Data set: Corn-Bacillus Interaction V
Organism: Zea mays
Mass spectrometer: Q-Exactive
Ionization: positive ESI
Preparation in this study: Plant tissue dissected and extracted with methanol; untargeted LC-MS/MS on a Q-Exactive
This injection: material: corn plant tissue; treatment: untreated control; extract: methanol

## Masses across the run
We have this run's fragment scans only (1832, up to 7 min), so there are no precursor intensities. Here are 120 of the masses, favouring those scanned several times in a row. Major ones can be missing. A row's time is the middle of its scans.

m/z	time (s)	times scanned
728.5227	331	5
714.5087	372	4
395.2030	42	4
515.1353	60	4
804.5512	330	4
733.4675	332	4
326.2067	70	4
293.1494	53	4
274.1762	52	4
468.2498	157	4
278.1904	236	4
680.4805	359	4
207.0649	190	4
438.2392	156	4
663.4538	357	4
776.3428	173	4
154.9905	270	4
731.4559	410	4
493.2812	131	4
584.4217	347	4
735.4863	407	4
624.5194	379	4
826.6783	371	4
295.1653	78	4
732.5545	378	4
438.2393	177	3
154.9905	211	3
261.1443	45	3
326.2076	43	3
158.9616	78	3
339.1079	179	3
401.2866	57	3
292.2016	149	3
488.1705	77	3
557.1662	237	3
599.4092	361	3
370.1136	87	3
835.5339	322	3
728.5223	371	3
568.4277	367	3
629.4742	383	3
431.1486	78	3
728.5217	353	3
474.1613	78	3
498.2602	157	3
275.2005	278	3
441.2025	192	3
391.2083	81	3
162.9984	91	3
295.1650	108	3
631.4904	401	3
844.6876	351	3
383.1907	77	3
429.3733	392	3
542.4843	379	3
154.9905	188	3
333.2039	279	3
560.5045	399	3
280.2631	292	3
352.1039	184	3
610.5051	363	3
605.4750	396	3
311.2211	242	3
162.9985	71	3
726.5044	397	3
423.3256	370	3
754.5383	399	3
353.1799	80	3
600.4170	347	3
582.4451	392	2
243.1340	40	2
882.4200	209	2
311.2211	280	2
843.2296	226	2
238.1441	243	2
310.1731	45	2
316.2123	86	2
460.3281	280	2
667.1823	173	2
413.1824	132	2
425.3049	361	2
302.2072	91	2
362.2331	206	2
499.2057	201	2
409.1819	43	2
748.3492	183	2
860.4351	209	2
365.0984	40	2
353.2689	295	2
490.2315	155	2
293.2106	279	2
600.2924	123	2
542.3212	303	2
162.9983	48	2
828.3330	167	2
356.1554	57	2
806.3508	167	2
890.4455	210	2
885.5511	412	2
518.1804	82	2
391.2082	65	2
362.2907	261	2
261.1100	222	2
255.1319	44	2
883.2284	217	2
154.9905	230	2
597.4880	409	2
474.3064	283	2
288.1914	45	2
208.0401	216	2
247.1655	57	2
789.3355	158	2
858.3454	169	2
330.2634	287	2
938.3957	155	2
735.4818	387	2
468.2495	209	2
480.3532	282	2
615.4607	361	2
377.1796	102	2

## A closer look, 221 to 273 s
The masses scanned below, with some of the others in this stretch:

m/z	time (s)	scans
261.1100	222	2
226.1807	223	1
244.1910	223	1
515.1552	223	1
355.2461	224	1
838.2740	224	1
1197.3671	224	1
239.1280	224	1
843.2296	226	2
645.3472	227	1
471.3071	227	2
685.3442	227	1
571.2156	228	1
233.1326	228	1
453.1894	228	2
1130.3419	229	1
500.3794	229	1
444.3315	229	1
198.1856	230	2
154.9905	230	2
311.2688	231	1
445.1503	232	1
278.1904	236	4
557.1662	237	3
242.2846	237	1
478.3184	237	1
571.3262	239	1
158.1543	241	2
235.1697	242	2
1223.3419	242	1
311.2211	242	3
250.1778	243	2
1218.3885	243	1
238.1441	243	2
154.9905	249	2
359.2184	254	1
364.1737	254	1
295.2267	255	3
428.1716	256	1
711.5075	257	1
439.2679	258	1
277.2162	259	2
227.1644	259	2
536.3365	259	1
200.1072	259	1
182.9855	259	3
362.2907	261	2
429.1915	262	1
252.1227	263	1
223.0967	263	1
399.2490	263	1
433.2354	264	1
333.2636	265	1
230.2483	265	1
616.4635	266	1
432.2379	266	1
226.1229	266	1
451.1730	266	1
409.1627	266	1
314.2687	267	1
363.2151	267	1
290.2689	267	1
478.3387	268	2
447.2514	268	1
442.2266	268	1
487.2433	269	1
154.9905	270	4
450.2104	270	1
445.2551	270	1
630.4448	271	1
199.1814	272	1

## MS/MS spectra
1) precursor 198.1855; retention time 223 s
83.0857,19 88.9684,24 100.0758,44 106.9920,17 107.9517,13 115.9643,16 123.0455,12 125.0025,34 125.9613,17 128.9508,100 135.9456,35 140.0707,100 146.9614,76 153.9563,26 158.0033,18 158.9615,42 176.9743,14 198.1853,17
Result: Tentative composition C12H24NO+. This spectrum alone may not be enough to confirm it. Much of the strong signal is not assigned to this ion.

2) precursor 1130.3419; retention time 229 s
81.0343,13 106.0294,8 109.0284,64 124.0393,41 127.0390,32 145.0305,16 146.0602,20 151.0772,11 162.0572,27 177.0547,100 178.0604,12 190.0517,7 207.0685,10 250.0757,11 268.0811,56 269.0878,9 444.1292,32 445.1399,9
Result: Small ions: 81.0343 C5H5O+. No confident formula. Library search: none.

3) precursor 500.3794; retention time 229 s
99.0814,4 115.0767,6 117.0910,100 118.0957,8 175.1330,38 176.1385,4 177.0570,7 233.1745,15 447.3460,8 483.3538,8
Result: Likely PPG (8), CC(O)COC(C)COC(C)COC(C)COC(C)COC(C)COC(C)COC(C)CO (C24H50O9, [M+NH4]+). Confidence 0.76.
Chance of each structure for C24H50O9 [M+NH4]+:
  PPG (8), CC(O)COC(C)COC(C)COC(C)COC(C)COC(C)COC(C)COC(C)CO, p=76%
  OCCCOCCCOCCCOCCCOCCCOCCCOCCCOCCCO, p=5%
  CC(O)COC(C)COC(C)COC(C)COCC(C)OCC(C)OCC(C)OCC(C)O, p=4%
  other, p=15%

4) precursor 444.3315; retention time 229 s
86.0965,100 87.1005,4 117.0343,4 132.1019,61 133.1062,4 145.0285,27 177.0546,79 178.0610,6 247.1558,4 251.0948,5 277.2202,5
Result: Tentative composition C24H46NO6+. Confidence 0.69.

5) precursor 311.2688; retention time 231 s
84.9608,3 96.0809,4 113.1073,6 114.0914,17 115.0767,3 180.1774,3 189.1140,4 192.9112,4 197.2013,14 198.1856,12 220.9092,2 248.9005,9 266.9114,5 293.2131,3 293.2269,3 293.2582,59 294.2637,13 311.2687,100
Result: Precursor loses H2O to 293.2582. Small ions: 113.1073 C6H13N2+, 96.0809 C6H10N+. Tentative formulas, best first: C18H35N2O2+ 0.91. If right, neutral C18H34N2O2, [M+H]+. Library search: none.

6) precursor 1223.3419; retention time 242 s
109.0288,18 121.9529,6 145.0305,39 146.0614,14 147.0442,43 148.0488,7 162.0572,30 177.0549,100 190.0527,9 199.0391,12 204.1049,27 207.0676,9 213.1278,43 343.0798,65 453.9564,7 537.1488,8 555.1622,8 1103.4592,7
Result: Small ions: 109.0288 C6H5O2+. No confident formula. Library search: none.

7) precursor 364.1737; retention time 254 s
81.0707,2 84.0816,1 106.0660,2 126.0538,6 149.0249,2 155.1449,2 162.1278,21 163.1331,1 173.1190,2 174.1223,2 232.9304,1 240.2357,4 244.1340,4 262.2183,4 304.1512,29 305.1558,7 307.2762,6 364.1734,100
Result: Precursor loses C2H4O2 to 304.1512. Tentative composition C17H27NNaO6+. Confidence 0.71.

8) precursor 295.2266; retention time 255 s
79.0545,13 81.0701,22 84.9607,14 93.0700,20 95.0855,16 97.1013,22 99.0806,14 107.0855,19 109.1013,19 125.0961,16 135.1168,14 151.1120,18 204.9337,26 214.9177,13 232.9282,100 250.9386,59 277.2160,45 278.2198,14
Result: Precursor loses H2O to 277.2160. Tentative composition C18H31O3+. Confidence 0.56.

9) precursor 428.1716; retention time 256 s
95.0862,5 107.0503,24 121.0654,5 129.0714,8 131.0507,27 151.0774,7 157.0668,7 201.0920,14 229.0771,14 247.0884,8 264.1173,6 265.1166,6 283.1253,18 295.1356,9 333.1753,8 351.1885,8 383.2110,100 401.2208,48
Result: Small ions: 121.0654 C8H9O+, 95.0862 C7H11+. No confident formula. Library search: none.

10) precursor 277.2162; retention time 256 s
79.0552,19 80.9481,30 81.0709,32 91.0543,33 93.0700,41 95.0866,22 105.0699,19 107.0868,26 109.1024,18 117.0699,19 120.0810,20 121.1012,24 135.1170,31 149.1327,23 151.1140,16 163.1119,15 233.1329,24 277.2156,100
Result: Small ions: 135.1170 C10H15+, 121.1012 C9H13+, 93.0700 C7H9+, 91.0543 C7H7+, 81.0709 C6H9+. Commonly read as 91.0543 (benzyl or tropylium), though other structures fit. No confident formula. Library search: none.

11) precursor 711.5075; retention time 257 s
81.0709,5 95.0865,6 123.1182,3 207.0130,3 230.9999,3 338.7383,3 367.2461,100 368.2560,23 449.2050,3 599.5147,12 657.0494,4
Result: Small ions: 95.0865 C7H11+, 81.0709 C6H9+. Tentative formulas, best first: C37H77O8P2+ 0.25. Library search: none.

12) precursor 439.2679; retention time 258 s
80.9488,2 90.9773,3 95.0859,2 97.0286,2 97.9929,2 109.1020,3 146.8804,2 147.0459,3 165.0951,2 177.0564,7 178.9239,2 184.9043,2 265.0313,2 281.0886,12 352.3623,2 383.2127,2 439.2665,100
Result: Small ions: 109.1020 C8H13+, 95.0859 C7H11+. No confident formula. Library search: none.

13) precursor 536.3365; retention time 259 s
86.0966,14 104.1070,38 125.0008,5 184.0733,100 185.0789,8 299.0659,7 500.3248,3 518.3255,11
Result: Precursor loses H2O to 518.3255. A weak lead: LPC 18:2;O, C26H50NO8P, [M+H]+. Confidence 0.94.

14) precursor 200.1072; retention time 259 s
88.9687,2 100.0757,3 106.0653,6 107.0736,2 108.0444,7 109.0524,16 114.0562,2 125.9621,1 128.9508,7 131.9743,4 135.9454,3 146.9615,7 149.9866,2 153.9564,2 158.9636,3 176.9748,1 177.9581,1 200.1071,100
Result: Ion C13H14NO+, likely [M+H]+ of C13H13NO; structure open. A better scan would help confirm this. Confidence 0.87.

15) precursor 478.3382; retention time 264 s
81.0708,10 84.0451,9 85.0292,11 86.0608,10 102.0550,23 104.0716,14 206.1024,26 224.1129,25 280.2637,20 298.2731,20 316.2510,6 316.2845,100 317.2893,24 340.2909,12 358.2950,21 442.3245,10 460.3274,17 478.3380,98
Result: Precursor loses H2O to 460.3274, C6H10O5 to 316.2845, C6H12O6 to 298.2731. Ion C24H48NO8+, likely [M+H]+ of C24H47NO8; structure open. A better scan would help confirm this. Confidence 0.86.

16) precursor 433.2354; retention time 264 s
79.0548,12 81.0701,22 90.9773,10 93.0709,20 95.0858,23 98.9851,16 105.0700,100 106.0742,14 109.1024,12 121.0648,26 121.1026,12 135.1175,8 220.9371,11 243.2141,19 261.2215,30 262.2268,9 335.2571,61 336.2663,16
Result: Precursor loses H3PO4 to 335.2571. Ion C21H38O7P+, likely [M+H]+ of C21H37O7P; structure open. A better scan would help confirm this. Confidence 0.84.

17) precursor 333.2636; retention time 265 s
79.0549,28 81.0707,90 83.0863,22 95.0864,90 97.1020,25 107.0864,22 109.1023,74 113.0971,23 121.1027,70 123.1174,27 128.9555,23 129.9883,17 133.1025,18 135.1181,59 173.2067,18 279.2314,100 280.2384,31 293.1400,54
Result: Precursor loses 3 H2O to 279.2314. Ion C18H37O5+, likely [M+H]+ of C18H36O5; structure open. Confidence 0.92.
Chance of each structure for C18H36O5 [M+H]+:
  9,11,12-trihydroxyoctadecanoic acid, CCCCCCC(O)C(O)CC(O)CCCCCCCC(=O)O, p=9%
  10,11,12-trihydroxyoctadecanoic acid, CCCCCCC(O)C(O)C(O)CCCCCCCCC(=O)O, p=6%
  9,10,12-trihydroxyoctadecanoic acid, CCCCCCC(O)CC(O)C(O)CCCCCCCC(=O)O, p=5%
  other, p=80%

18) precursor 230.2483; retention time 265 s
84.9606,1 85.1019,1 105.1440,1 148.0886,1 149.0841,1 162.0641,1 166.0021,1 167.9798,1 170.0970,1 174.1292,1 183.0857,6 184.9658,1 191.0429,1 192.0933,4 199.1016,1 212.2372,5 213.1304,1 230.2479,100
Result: Precursor loses H2O to 212.2372. Tentative composition C14H32NO+.

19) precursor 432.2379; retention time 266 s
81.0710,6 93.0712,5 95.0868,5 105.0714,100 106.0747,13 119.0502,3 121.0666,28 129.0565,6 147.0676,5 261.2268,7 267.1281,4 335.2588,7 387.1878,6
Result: Composition C24H34NO6+; not identified further. A better scan would help confirm this.

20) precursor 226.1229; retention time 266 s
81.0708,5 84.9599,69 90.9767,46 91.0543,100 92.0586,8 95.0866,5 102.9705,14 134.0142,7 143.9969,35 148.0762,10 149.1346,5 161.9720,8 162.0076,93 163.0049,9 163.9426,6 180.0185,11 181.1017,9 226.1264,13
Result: Tentative composition C15H16NO+. Much of the strong signal is not assigned to this ion.

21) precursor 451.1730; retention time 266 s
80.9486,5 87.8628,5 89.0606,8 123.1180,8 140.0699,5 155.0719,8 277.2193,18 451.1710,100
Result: Tentative composition C24H28NaO7+. A better scan would help confirm this.

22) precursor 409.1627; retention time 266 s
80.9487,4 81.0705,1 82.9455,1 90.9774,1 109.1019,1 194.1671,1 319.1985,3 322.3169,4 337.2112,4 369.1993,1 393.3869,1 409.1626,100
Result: Tentative composition C22H26NaO6+. A better scan would help confirm this.

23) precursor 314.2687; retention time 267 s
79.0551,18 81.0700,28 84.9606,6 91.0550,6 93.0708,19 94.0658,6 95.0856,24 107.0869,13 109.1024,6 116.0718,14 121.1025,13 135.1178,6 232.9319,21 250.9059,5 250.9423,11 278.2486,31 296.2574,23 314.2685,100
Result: Composition C18H36NO3+; not identified further. Confidence 1.00.

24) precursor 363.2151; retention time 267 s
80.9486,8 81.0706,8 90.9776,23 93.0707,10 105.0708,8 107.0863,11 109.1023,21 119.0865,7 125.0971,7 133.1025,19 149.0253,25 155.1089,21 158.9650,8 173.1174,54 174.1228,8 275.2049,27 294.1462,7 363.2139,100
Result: Composition C19H32NaO5+; not identified further. A better scan would help confirm this.

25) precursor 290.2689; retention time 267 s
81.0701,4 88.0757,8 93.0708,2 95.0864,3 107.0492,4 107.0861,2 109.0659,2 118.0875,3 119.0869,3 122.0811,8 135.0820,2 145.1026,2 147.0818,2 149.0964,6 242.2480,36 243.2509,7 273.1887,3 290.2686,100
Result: Composition C16H36NO3+; not identified further. Confidence 0.94.

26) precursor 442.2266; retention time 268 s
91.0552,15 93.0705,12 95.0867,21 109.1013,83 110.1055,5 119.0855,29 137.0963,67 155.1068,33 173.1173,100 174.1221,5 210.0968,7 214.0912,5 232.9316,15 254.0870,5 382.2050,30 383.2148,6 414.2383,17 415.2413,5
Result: Precursor loses C2H4O2 to 382.2050. Small ions: 119.0855 C9H11+, 109.1013 C8H13+, 93.0705 C7H9+, 91.0552 C7H7+. Tentative formulas, best first: C22H36NO6S+ 0.40. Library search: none.

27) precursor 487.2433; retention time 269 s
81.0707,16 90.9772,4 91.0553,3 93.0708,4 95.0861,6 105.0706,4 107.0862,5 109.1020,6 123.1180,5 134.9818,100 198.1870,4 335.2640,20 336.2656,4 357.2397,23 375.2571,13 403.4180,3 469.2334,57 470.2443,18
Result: Precursor loses H2O to 469.2334. Tentative composition C22H41NaO8P+. Confidence 0.59.

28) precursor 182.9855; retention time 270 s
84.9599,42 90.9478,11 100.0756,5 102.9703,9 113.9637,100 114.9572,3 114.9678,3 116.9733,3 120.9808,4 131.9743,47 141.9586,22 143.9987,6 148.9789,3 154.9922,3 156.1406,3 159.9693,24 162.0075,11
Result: Reads as inorganic or metal-containing ion. Confidence 0.80.

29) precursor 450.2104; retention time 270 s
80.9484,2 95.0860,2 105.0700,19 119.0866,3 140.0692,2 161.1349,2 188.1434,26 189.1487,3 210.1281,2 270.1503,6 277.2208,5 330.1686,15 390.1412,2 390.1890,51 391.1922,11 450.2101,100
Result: Precursor loses C2H4O2 to 390.1890. Small ions: 119.0866 C9H11+, 105.0700 C8H9+. No confident formula. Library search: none.

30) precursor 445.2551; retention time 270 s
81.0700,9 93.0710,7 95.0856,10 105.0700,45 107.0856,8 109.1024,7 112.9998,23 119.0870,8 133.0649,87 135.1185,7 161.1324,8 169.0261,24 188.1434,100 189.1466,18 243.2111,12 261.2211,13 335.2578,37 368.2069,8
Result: Small ions: 161.1324 C12H17+, 107.0856 C8H11+, 105.0700 C8H9+, 95.0856 C7H11+, 81.0700 C6H9+. No confident formula. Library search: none.

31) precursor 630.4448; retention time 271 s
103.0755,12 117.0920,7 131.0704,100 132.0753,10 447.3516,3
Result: Ion C30H64NO12+, likely [M+NH4]+ of C30H60O12; structure open. Confidence 0.89.
Chance of each structure for C30H60O12 [M+NH4]+:
  CC(O)COC(C)COC(C)COC(C)COC(C)COC(C)COC(C)COC(C)COC(C)COC(C)C(=O)O (in silico), p=17%
  CC(O)COC(C)COC(C)COC(C)COC(C)COC(C)COC(C)COC(C)COC(C)COCCC(=O)O, p=6%
  other, p=77%

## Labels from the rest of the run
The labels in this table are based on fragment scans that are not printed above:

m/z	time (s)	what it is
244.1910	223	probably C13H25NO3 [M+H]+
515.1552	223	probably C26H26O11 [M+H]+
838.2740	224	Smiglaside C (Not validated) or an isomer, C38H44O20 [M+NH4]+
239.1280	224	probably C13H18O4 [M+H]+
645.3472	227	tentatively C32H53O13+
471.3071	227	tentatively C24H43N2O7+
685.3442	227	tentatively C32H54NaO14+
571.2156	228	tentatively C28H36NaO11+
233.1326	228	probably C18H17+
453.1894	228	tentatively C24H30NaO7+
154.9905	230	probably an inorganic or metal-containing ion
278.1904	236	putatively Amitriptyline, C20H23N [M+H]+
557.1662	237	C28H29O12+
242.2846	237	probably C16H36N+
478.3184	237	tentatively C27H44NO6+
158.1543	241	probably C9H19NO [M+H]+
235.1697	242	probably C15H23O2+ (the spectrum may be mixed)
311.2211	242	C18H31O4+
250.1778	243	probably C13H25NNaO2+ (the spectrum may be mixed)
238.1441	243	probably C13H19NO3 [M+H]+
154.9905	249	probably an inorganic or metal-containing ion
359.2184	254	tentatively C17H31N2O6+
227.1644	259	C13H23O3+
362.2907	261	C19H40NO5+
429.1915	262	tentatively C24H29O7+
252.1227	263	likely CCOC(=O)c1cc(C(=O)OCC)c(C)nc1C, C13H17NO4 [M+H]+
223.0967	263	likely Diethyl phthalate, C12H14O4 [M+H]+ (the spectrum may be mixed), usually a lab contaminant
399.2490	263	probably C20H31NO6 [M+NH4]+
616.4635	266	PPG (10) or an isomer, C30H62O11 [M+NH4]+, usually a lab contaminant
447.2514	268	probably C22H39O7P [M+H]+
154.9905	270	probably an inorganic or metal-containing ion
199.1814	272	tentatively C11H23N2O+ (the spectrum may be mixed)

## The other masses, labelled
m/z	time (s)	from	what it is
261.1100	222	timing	probably [M+Na]+ of the molecule that gives 239.1280 (C13H18O4)
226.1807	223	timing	probably [M+H-H2O]+ of the molecule that gives 244.1910 (C13H25NO3)
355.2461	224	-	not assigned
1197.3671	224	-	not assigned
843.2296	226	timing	probably [M+Na]+ of the molecule that gives 838.2740 (Smiglaside C (Not validated) or an isomer)
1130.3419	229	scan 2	not assigned
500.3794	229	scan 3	likely PPG (8), C24H50O9 [M+NH4]+, usually a lab contaminant
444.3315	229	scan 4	tentatively C24H46NO6+
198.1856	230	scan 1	tentatively C12H24NO+ (the spectrum may be mixed)
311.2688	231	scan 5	not assigned
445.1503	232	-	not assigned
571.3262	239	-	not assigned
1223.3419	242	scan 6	not assigned
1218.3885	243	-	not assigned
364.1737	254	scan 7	tentatively C17H27NNaO6+
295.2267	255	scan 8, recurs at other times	tentatively C18H31O3+ (perhaps background, or a peak's tail)
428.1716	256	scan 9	not assigned
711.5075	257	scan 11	not assigned
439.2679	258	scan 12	not assigned
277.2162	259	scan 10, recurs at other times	not assigned (perhaps background, or a peak's tail)
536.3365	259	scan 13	tentatively LPC 18:2;O, C26H50NO8P [M+H]+
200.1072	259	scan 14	probably C13H13NO [M+H]+
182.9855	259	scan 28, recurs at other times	probably an inorganic or metal-containing ion (perhaps background, or a peak's tail)
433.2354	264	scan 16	probably C21H37O7P [M+H]+
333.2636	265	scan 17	probably C18H36O5 [M+H]+
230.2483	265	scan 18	tentatively C14H32NO+
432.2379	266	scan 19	probably C24H34NO6+
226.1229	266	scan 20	tentatively C15H16NO+ (the spectrum may be mixed)
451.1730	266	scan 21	tentatively C24H28NaO7+
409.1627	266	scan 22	tentatively C22H26NaO6+
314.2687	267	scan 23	C18H36NO3+
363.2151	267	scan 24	probably C19H32NaO5+
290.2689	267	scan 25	C16H36NO3+
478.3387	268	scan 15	probably C24H47NO8 [M+H]+
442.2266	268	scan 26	not assigned
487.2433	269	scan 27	tentatively C22H41NaO8P+
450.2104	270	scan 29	not assigned
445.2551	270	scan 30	not assigned
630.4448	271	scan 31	probably C30H60O12 [M+NH4]+

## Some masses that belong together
- At 223 s, 2 masses probably come from one molecule, C13H25NO3: 244.1910 [M+H]+ and 226.1807 [M+H-H2O]+.
- At 224 s, 2 masses probably come from one molecule, Smiglaside C (Not validated) or an isomer (C38H44O20): 838.2740 [M+NH4]+ and 843.2296 [M+Na]+.
- At 224 s, 2 masses probably come from one molecule, C13H18O4: 239.1280 [M+H]+ and 261.1100 [M+Na]+.